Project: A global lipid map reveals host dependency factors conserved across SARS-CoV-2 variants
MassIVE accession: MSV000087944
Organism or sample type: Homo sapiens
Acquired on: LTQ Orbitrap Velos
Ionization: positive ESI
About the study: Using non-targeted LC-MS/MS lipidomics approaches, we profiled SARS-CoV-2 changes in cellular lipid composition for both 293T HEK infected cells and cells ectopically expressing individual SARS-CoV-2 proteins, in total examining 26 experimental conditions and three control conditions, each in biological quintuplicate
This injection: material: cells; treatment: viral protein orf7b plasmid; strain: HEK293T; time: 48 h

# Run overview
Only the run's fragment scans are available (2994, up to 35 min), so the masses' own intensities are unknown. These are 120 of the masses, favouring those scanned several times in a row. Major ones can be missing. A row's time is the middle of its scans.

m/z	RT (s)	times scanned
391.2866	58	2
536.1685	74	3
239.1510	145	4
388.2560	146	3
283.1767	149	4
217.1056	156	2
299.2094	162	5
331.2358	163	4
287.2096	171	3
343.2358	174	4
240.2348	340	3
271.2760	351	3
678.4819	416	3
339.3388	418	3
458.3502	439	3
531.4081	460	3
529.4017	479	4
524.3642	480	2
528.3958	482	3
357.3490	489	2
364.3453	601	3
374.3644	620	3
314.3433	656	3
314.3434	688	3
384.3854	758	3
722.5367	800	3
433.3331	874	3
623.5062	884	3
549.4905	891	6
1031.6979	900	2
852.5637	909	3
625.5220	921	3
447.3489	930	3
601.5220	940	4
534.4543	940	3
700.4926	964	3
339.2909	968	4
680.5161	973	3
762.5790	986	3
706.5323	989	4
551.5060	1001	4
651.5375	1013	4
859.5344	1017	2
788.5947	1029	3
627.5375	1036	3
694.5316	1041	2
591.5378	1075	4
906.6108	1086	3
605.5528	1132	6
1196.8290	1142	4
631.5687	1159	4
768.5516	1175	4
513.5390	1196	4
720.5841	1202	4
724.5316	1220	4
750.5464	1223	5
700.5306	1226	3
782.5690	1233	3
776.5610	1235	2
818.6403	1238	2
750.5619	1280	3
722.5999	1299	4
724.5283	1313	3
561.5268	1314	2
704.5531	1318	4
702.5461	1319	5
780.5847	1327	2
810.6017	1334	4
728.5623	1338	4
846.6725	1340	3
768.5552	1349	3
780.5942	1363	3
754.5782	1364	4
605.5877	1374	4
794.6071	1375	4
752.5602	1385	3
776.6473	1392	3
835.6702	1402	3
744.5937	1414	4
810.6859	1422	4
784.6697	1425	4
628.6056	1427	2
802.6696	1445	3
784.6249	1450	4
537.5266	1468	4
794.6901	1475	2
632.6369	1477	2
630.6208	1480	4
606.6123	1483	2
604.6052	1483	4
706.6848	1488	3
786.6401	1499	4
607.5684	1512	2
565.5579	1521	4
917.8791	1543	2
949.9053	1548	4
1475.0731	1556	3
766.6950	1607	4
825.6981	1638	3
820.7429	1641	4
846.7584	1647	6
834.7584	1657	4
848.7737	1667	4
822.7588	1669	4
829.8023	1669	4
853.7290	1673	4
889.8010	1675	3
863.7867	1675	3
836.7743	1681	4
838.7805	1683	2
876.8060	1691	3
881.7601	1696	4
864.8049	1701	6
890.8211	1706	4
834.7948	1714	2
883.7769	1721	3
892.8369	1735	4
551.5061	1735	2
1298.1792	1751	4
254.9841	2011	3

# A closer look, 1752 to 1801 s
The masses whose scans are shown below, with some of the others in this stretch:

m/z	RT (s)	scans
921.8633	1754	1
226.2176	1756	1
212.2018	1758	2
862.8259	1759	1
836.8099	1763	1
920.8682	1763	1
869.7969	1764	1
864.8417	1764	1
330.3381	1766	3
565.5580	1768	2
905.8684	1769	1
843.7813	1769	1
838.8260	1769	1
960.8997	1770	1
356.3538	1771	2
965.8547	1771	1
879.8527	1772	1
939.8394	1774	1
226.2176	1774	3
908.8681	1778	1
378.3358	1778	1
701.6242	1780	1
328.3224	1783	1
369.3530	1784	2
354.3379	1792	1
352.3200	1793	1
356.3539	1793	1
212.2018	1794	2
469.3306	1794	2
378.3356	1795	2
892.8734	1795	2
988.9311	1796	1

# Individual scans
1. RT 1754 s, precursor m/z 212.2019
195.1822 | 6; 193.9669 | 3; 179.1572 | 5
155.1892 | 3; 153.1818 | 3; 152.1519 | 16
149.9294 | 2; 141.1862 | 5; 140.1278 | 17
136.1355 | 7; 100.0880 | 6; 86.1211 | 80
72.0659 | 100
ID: Best ion formula, uncertain: C13H26NO+. Some main peaks are unassigned, so the spectrum may be mixed.

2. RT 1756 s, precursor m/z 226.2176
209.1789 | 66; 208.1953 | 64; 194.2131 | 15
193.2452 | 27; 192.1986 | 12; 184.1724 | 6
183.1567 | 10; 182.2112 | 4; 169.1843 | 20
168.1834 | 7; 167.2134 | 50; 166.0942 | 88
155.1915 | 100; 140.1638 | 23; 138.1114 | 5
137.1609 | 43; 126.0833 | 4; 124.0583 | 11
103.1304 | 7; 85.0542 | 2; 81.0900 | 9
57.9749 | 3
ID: Best ion formula, uncertain: C14H28NO+. A better scan would help confirm this. Some main peaks are unassigned, so the spectrum may be mixed.

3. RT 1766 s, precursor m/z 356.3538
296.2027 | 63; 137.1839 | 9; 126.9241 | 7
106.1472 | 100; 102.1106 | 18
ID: Composition C22H46NO2+; not identified further. Some main peaks are unassigned, so the spectrum may be mixed.

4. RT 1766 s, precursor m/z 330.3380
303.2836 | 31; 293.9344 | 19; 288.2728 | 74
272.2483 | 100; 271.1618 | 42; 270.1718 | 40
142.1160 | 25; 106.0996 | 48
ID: Best ion formula, uncertain: C20H44NO2+. Some main peaks are unassigned, so the spectrum may be mixed.

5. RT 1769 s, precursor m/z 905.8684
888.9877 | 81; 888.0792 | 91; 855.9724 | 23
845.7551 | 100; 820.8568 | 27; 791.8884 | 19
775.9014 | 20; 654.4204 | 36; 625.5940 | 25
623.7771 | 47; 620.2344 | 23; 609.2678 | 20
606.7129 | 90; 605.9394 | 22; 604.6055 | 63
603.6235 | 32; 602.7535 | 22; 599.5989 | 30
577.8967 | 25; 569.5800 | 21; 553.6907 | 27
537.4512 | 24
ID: Best ion formula, uncertain: C57H113N2O5+. Another ion of the same compound would help confirm this.

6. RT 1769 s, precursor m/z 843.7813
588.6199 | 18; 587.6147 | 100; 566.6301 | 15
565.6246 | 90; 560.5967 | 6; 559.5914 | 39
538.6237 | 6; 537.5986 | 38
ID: Best ion formula, uncertain: C53H104NaO5+. Another ion of the same compound would help confirm this.

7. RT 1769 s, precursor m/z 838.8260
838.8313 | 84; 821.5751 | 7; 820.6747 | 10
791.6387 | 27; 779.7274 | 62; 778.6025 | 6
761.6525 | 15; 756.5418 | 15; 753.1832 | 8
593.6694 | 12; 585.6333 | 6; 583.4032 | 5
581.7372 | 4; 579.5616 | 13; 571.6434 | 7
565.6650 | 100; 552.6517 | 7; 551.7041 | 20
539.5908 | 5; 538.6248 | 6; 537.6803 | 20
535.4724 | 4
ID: Best ion formula, uncertain: C53H108NO5+. A better scan would help confirm this.

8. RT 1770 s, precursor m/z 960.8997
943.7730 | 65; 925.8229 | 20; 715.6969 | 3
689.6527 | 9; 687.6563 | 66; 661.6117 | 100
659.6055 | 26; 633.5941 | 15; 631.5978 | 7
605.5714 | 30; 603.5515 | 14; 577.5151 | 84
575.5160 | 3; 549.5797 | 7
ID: Composition C61H118NO6+; not identified further.

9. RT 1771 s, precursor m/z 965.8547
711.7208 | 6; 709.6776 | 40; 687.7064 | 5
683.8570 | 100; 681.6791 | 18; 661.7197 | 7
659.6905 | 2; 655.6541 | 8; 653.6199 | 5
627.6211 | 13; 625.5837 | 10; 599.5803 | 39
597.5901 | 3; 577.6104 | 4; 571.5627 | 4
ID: Best ion formula, uncertain: C61H114NaO6+. A better scan would help confirm this.

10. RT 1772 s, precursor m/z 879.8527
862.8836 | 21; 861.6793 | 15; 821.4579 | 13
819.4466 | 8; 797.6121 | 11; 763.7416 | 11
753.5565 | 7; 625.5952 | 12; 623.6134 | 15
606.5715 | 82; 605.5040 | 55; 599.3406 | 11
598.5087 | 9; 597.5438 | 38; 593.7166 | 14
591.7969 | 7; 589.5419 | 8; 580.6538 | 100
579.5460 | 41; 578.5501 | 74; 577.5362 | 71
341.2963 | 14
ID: Best ion formula, uncertain: C55H111N2O5+. Another ion of the same compound would help confirm this.

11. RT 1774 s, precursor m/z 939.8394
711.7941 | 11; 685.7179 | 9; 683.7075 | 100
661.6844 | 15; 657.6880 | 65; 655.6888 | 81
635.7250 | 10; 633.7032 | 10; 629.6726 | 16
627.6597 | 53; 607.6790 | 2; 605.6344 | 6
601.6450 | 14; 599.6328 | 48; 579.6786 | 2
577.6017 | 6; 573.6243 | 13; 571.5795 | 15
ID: Best ion formula, uncertain: C59H112NaO6+. A better scan would help confirm this.

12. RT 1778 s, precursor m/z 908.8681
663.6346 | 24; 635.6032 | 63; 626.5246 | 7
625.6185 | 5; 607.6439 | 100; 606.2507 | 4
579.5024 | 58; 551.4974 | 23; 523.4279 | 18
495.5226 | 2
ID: Best ion formula, uncertain: C57H114NO6+.

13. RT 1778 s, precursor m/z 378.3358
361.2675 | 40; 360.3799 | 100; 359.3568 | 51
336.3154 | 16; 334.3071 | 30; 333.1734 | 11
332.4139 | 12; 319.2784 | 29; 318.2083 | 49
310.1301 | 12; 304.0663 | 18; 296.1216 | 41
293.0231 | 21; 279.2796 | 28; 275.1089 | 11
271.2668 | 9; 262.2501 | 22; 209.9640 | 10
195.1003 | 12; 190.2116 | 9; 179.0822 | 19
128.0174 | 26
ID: Best ion formula, uncertain: C22H45NNaO2+. Another ion of the same compound would help confirm this. Some main peaks are unassigned, so the spectrum may be mixed.

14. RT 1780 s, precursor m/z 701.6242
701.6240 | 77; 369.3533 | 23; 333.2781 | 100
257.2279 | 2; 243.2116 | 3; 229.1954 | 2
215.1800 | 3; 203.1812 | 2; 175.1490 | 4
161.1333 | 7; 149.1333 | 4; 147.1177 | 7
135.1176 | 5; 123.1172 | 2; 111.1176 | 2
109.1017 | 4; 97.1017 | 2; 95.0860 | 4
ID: A weak lead: CE 20:1, C47H82O2, [M+Na]+. Estimated probability 0.58.
Peaks:
701.6240 precursor
369.3533 C27H45+
333.2781 C20H38NaO2+
175.1490 C13H19+
161.1333 C12H17+
149.1333 C11H17+
147.1177 C11H15+
135.1176 C10H15+
95.0860 C7H11+

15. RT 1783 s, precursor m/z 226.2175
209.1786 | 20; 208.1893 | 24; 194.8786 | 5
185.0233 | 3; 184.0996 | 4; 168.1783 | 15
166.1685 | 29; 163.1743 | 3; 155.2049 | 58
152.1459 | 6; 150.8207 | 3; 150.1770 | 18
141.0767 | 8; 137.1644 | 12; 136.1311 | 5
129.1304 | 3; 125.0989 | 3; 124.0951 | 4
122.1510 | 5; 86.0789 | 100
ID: Best ion formula, uncertain: C14H28NO+. A better scan would help confirm this. Some main peaks are unassigned, so the spectrum may be mixed.

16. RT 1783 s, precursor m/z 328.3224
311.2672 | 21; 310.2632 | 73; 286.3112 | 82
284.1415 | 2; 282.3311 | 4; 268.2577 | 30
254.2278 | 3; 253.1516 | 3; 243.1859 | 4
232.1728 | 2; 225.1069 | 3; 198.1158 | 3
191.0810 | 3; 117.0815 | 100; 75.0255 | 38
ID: Best ion formula, uncertain: C20H42NO2+. Some main peaks are unassigned, so the spectrum may be mixed.

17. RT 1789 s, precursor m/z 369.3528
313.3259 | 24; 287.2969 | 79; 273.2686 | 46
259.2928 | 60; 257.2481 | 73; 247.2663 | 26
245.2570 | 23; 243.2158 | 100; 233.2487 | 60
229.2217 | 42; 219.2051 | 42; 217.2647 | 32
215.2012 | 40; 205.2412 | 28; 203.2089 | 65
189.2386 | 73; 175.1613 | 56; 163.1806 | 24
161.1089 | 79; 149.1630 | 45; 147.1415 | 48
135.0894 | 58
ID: Composition C27H45+; not identified further. A better scan would help confirm this. Some main peaks are unassigned, so the spectrum may be mixed.

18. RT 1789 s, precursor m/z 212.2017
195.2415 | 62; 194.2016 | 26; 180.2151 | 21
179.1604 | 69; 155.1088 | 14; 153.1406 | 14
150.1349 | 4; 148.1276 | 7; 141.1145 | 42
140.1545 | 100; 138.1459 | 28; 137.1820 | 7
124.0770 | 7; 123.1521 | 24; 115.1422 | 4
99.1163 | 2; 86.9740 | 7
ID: Best ion formula, uncertain: C13H26NO+. Some main peaks are unassigned, so the spectrum may be mixed.

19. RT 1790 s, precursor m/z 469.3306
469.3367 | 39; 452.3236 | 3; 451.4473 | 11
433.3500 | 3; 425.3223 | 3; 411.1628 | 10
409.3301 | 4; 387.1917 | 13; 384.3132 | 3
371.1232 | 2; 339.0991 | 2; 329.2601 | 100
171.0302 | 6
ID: Best ion formula, uncertain: C28H46NaO4+. A better scan would help confirm this. Some main peaks are unassigned, so the spectrum may be mixed.

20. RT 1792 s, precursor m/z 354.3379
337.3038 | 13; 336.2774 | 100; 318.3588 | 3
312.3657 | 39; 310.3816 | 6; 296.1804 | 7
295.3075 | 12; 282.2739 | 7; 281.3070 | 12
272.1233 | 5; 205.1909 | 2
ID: Best ion formula, uncertain: C22H44NO2+. A better scan would help confirm this. Some main peaks are unassigned, so the spectrum may be mixed.

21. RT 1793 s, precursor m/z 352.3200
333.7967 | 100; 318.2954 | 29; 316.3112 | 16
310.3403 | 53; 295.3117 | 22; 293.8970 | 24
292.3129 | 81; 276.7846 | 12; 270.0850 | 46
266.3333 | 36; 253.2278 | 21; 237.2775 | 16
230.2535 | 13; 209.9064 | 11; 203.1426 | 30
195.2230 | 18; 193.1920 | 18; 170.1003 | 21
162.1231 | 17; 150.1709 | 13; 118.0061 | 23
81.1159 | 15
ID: Best ion formula, uncertain: C20H43NNaO2+. Another ion of the same compound would help confirm this. Some main peaks are unassigned, so the spectrum may be mixed.

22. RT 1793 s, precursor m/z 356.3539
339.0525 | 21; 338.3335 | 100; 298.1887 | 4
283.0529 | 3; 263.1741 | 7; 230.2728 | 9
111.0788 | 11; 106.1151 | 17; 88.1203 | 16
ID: Composition C22H46NO2+; not identified further. Some main peaks are unassigned, so the spectrum may be mixed.

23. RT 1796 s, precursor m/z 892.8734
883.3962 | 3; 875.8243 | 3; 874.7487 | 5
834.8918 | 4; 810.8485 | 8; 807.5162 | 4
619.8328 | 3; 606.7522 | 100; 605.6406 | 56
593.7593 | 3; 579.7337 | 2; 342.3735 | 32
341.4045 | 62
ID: Best ion formula, uncertain: C57H114NO5+.

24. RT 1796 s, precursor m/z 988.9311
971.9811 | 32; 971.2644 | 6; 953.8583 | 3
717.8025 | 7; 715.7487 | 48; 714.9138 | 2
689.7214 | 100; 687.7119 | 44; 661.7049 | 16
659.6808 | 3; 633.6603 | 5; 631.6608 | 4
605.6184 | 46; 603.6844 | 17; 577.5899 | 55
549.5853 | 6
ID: Best ion formula, uncertain: C63H122NO6+.

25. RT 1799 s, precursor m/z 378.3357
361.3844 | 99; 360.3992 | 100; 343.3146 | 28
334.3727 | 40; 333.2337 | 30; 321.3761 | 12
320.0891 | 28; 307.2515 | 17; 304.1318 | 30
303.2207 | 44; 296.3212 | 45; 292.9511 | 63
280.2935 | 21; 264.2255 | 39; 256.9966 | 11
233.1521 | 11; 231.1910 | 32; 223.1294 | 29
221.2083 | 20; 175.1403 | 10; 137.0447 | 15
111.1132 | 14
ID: Best ion formula, uncertain: C22H45NNaO2+. Another ion of the same compound would help confirm this. Some main peaks are unassigned, so the spectrum may be mixed.

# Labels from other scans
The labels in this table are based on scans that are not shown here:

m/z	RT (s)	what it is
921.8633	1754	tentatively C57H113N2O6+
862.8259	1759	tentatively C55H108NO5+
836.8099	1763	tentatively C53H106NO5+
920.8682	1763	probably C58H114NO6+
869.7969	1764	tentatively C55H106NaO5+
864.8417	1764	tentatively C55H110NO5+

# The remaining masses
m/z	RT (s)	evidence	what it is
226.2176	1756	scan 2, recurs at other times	tentatively C14H28NO+ (the spectrum may be mixed) (perhaps background, or a peak's tail)
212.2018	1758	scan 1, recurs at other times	tentatively C13H26NO+ (the spectrum may be mixed) (perhaps background, or a peak's tail)
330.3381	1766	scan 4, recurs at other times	tentatively C20H44NO2+ (the spectrum may be mixed) (perhaps background, or a peak's tail)
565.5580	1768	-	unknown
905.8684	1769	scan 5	tentatively C57H113N2O5+
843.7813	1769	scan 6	tentatively C53H104NaO5+
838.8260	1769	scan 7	tentatively C53H108NO5+
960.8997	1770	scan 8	probably C61H118NO6+
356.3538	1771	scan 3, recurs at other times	probably C22H46NO2+ (the spectrum may be mixed) (perhaps background, or a peak's tail)
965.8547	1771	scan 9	tentatively C61H114NaO6+
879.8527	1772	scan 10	tentatively C55H111N2O5+
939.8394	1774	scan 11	tentatively C59H112NaO6+
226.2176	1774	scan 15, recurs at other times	tentatively C14H28NO+ (the spectrum may be mixed) (perhaps background, or a peak's tail)
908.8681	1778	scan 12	tentatively C57H114NO6+
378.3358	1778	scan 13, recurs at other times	tentatively C22H45NNaO2+ (the spectrum may be mixed) (perhaps background, or a peak's tail)
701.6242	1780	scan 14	tentatively CE 20:1, C47H82O2 [M+Na]+
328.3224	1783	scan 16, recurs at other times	tentatively C20H42NO2+ (the spectrum may be mixed) (perhaps background, or a peak's tail)
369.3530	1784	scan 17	probably C27H45+ (the spectrum may be mixed)
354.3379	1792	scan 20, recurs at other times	tentatively C22H44NO2+ (the spectrum may be mixed) (perhaps background, or a peak's tail)
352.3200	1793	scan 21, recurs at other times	tentatively C20H43NNaO2+ (the spectrum may be mixed) (perhaps background, or a peak's tail)
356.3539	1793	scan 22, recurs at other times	probably C22H46NO2+ (the spectrum may be mixed) (perhaps background, or a peak's tail)
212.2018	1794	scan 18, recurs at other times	tentatively C13H26NO+ (the spectrum may be mixed) (perhaps background, or a peak's tail)
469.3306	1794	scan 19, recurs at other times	tentatively C28H46NaO4+ (the spectrum may be mixed) (perhaps background, or a peak's tail)
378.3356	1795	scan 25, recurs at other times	tentatively C22H45NNaO2+ (the spectrum may be mixed) (perhaps background, or a peak's tail)
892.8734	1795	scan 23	tentatively C57H114NO5+
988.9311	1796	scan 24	tentatively C63H122NO6+